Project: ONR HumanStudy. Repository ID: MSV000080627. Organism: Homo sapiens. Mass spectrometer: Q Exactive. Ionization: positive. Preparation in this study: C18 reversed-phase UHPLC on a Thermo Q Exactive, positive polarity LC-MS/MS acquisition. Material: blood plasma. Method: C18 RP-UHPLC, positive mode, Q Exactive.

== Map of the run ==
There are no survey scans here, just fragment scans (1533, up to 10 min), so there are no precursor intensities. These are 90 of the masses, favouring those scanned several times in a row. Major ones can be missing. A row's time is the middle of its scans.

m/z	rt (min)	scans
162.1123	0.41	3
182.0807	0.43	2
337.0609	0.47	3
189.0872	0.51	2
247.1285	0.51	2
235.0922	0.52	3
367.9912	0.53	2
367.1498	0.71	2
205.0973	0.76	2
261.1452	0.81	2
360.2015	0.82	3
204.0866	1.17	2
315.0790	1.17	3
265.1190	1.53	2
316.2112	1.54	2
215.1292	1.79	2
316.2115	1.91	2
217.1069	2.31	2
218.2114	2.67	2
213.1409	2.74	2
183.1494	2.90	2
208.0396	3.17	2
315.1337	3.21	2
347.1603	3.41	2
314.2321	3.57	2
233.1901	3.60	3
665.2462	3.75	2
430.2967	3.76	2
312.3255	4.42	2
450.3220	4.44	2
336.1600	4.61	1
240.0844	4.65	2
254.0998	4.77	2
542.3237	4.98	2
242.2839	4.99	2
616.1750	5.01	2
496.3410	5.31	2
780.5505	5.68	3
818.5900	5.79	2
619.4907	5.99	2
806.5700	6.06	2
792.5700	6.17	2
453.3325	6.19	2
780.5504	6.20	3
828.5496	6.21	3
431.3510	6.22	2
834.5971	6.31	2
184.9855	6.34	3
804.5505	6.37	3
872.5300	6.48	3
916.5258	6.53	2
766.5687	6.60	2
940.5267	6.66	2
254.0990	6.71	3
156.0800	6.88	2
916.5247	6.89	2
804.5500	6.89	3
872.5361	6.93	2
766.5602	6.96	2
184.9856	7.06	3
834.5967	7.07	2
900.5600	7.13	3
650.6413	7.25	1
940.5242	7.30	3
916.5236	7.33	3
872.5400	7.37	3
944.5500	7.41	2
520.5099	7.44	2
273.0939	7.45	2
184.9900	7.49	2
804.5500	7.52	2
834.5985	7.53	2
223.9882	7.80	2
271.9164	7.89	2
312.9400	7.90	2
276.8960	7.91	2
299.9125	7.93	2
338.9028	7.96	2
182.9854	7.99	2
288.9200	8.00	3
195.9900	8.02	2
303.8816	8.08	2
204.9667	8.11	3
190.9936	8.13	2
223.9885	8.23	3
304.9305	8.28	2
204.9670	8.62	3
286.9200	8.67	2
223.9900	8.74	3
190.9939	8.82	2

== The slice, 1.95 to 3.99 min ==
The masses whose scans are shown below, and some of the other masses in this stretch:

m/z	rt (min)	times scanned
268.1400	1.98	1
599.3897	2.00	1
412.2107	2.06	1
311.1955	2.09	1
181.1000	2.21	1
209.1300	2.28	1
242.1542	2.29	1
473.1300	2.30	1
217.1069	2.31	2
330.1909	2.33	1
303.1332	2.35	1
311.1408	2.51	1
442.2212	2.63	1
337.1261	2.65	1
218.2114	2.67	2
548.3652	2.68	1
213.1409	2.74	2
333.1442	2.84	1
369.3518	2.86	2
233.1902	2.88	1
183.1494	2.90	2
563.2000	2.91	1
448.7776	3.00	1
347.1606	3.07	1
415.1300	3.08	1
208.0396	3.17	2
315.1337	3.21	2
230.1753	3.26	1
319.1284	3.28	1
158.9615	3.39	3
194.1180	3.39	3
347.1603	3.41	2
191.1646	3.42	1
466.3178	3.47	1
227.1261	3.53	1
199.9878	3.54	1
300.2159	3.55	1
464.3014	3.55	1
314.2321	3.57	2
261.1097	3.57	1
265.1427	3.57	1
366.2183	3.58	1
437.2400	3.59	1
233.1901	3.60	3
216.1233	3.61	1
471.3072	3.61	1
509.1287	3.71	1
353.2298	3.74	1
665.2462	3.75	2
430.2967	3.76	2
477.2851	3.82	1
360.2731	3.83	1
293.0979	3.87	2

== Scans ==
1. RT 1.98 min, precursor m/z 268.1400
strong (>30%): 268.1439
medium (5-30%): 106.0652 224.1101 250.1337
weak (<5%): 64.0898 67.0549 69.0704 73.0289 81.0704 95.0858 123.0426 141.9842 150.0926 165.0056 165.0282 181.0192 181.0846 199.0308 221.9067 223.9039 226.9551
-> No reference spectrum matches. Formula: undetermined. By mass alone: 73.0289 C3H5O2+, 69.0704 C5H9+, 67.0549 C5H7+.

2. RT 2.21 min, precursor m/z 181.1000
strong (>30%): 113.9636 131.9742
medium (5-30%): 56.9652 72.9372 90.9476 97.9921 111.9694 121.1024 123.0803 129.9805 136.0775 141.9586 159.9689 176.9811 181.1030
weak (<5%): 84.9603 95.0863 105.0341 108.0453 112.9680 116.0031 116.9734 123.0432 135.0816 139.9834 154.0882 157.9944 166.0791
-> Ion formula probably C14H13+. The call may need more than this one scan. Much of the strong signal is not assigned to this ion.

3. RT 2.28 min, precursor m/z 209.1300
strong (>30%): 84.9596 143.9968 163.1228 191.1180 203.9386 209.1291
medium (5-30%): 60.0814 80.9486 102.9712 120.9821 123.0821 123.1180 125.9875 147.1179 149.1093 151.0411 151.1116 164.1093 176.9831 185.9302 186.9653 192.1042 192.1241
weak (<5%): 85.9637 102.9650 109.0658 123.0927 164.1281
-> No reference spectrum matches. Formula: undetermined. Mass differences fit NH3 to 192.1042, CH3NO to 164.1093. By mass alone: 163.1228 C10H15N2+, 147.1179 C11H15+, 123.1180 C9H15+, 60.0814 C3H10N+.

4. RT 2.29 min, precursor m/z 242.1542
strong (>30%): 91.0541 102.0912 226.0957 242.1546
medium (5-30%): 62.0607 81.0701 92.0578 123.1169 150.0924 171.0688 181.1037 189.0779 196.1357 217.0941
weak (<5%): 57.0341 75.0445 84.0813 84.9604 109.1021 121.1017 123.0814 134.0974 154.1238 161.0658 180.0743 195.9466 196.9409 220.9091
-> Ion formula probably C16H20NO+.
Peaks: 57.0341: C3H5O+ (C13H15N lost) | 62.0607: C2H8NO+ (C14H12 lost) | 81.0701: C6H9+ (C10H11NO lost) | 91.0541: C7H7+ (C9H13NO lost) | 102.0912: C5H12NO+ (C11H8 lost) | 123.1169: C9H15+ (C7H5NO lost) | 150.0924: C9H12NO+ (C7H8 lost) | 242.1546: precursor

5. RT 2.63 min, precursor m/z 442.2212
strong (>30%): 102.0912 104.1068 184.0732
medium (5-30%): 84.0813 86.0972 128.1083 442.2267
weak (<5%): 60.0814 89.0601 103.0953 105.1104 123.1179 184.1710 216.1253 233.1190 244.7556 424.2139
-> Tentatively the lipid LPC 10:1;O2 (C18H36NO9P, [M+H]+).
Peaks: 84.0813: C5H10N+ | 86.0972: C5H12N+ | 102.0912: C5H12NO+ | 104.1068: C5H14NO+ | 123.1179: C9H15+ | 184.0732: C5H15NO4P+

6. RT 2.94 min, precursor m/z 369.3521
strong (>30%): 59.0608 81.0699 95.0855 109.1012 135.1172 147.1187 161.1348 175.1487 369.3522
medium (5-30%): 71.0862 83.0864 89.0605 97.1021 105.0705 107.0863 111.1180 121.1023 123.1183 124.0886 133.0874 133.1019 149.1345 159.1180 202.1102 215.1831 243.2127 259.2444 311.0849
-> Composition C27H45+; not identified further.

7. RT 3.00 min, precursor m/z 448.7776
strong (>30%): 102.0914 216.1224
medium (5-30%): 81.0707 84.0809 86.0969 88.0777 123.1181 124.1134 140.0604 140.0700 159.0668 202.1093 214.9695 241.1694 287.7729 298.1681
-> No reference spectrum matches. Formula: undetermined. By mass alone: 86.0969 C5H12N+, 84.0809 C5H10N+, 81.0707 C6H9+.

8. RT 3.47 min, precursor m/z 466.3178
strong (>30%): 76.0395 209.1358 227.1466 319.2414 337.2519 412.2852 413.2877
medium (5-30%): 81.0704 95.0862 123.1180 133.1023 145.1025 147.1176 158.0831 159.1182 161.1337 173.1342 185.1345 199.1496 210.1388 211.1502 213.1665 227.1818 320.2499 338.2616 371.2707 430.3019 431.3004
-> [M+H]+ of C26H43NO6; best candidate, uncertain: glycocholic acid, CC(CCC(=O)NCC(=O)O)C1CCC2C3C(O)CC4CC(O)CCC4(C)C3CC(O)C12C. Class: Steroids and steroid derivatives.
Possible structures for C26H43NO6 [M+H]+ (probability): glycocholic acid, CC(CCC(=O)NCC(=O)O)C1CCC2C3C(O)CC4CC(O)CCC4(C)C3CC(O)C12C, p=53% | CC(CCC(=O)NCC(=O)O)C1CCC2C3(O)CCC4CC(O)CCC4(C)C3CC(O)C12C, p=7% | glycohyocholic acid, CC(CCC(=O)NCC(=O)O)C1CCC2C3C(O)C(O)C4CC(O)CCC4(C)C3CCC12C, p=6% | other, p=34%
Peaks: 76.0395: C2H6NO2+ | 81.0704: C6H9+ | 95.0862: C7H11+ | 133.1023: C10H13+ | 147.1176: C11H15+ | 319.2414: C24H31+ | 320.2499: C24H32+• | 337.2519: C24H33O+ | 338.2616: C24H34O+• | 412.2852: C26H38NO3+ (3 H2O lost)

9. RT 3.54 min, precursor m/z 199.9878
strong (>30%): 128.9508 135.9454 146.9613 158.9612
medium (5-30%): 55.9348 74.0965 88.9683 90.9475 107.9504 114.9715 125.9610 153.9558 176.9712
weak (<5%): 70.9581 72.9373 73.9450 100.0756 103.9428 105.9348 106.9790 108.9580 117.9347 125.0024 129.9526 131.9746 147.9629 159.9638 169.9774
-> Reads as inorganic or metal-containing ion.

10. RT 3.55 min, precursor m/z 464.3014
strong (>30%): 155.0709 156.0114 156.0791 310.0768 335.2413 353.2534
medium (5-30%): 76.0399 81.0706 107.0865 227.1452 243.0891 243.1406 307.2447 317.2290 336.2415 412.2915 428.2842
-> Ion C26H42NO6+, likely [M+H]+ of C26H41NO6; structure open. A better scan would help confirm this.
Possible structures for C26H41NO6 [M+H]+ (probability): CC(CCC(=O)NCC(=O)O)C1CCC2C3C(O)CC4CC(O)CCC4(C)C3CC(=O)C12C (in silico), p=12% | other, p=88%
Peaks: 76.0399: C2H6NO2+ | 81.0706: C6H9+ | 107.0865: C8H11+ | 155.0709: C8H11O3+ | 243.0891: C14H13NO3+• | 335.2413: C17H35O6+ (C9H7N lost) | 353.2534: C20H35NO4+•

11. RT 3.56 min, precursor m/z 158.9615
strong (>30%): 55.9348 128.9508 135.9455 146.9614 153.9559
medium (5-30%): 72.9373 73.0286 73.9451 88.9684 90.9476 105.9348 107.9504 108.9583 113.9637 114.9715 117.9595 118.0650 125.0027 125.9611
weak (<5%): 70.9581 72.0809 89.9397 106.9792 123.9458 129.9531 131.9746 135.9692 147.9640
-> Reads as salt cluster ion.

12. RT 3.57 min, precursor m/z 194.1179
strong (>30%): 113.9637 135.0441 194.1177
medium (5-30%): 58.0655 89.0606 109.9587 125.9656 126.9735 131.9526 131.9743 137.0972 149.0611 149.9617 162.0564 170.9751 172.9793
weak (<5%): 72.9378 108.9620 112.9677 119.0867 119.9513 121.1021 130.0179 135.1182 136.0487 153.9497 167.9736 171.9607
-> Ion formula probably C11H16NO2+.

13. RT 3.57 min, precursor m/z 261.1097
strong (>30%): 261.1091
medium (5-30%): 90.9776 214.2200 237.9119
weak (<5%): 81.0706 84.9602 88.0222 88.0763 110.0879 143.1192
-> Reads as inorganic or metal-containing ion. A better scan would help confirm this.

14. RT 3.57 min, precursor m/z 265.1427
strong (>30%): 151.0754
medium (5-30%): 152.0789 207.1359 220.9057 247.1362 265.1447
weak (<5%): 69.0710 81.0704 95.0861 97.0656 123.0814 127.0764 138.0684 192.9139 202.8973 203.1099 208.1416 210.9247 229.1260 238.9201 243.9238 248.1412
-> [M+H]+ of C15H20O4; best candidate, uncertain: Gamma-CEHC, Cc1c(O)cc2c(c1C)OC(C)(CCC(=O)O)CC2.
Possible structures for C15H20O4 [M+H]+ (probability): Gamma-CEHC, Cc1c(O)cc2c(c1C)OC(C)(CCC(=O)O)CC2, p=53% | Cc1cc(O)c(C)c2c1OC(C)(CCC(=O)O)CC2, p=19% | Cc1cc2c(c(C)c1O)CC(CC(=O)O)C(C)(C)O2, p=14% | Cc1cc2c(c(C)c1O)CCC(C)(CCC(=O)O)O2, p=5% | other, p=9%
Peaks: 151.0754: C9H11O2+ (C6H10O2 lost) | 265.1447: precursor

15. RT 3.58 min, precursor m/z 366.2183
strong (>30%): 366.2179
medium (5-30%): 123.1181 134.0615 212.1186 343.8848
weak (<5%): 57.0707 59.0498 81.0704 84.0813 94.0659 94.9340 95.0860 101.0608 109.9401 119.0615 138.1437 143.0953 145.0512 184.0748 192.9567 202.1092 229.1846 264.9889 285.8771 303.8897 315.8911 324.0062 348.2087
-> Ion C22H28N3O2+, likely [M+H]+ of C22H27N3O2; structure open.
Possible structures for C22H27N3O2 [M+H]+ (probability): CC(=O)CCCCCCC(=O)NC(=Nc1ccccc1)Nc1ccccc1 (in silico), p=18% | other, p=82%
Peaks: 57.0707: C4H9+ | 59.0498: C3H7O+ | 81.0704: C6H9+ | 84.0813: C5H10N+ | 94.0659: C6H8N+ | 95.0860: C7H11+ | 101.0608: C5H9O2+ | 119.0615: C7H7N2+ | 184.0748: C12H10NO+ (C10H18N2O lost) | 202.1092: C12H14N2O+• | 212.1186: C13H14N3+ (C9H14O2 lost) | 348.2087: C22H26N3O+ (H2O lost) | 366.2179: precursor

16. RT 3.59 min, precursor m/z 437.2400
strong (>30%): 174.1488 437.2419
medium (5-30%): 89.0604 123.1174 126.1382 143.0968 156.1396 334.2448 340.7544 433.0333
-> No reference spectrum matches. Formula: undetermined. By mass alone: 123.1174 C9H15+, 89.0604 C4H9O2+.

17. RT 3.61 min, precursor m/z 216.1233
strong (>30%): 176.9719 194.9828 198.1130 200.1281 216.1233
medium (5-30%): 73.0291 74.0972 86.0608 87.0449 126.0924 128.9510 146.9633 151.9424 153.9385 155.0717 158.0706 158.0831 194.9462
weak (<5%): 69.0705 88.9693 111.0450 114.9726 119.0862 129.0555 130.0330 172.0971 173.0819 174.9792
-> Ion formula probably C10H18NO4+. The call may need more than this one scan. Much of the strong signal is not assigned to this ion.

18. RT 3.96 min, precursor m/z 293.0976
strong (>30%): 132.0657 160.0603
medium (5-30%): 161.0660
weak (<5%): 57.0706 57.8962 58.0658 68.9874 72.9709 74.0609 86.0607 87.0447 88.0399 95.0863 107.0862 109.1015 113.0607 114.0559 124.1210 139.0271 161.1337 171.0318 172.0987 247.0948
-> [M+H]+ of EDTA (C10H16N2O8); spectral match. O=C(O)CN(CCN(CC(=O)O)CC(=O)O)CC(=O)O.
Peaks: 86.0607: C4H8NO+ | 88.0399: C3H6NO2+ | 114.0559: C5H8NO2+ (C5H9NO6 lost) | 132.0657: C5H10NO3+ (C5H7NO5 lost) | 160.0603: C6H10NO4+ (piece *CCN(CC(=O)O)CC(=O)O)

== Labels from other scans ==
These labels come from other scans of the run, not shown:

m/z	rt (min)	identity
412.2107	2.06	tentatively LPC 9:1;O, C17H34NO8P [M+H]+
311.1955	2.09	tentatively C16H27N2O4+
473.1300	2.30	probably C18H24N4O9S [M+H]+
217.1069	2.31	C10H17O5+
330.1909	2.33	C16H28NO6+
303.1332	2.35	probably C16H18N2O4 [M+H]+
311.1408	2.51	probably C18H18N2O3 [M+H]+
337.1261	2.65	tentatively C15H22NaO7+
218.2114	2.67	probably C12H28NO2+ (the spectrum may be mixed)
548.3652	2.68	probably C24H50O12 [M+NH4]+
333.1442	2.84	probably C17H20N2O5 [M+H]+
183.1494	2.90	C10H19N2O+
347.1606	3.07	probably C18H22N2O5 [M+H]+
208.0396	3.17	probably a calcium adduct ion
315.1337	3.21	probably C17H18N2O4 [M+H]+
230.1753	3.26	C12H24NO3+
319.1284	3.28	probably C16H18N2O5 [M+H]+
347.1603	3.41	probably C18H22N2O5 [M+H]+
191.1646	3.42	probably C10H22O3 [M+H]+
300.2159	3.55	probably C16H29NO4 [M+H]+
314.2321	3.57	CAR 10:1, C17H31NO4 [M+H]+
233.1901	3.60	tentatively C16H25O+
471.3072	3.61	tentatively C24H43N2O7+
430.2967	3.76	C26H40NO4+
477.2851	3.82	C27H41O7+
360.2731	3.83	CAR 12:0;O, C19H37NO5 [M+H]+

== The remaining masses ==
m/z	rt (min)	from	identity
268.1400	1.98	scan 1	no label
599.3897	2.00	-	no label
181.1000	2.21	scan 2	tentatively C14H13+ (the spectrum may be mixed)
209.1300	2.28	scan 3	no label
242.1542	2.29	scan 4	tentatively C16H20NO+
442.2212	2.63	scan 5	tentatively LPC 10:1;O2, C18H36NO9P [M+H]+
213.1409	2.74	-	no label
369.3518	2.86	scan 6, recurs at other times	probably C27H45+ (perhaps background, or a peak's tail)
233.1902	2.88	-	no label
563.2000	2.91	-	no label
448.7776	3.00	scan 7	no label
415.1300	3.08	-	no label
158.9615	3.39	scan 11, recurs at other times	probably a salt cluster ion (perhaps background, or a peak's tail)
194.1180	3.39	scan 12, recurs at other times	tentatively C11H16NO2+ (perhaps background, or a peak's tail)
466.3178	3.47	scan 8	tentatively glycocholic acid, C26H43NO6 [M+H]+
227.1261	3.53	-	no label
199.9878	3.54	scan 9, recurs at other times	probably an inorganic or metal-containing ion (perhaps background, or a peak's tail)
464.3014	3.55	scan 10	probably C26H41NO6 [M+H]+
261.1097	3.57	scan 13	probably an inorganic or metal-containing ion
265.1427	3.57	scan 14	tentatively Gamma-CEHC, C15H20O4 [M+H]+
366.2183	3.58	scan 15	probably C22H27N3O2 [M+H]+
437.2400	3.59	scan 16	no label
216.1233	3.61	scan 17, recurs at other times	tentatively C10H18NO4+ (the spectrum may be mixed) (perhaps background, or a peak's tail)
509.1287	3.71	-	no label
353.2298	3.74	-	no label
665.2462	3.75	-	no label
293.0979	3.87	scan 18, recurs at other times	putatively EDTA, C10H16N2O8 [M+H]+, usually a lab contaminant (perhaps background, or a peak's tail)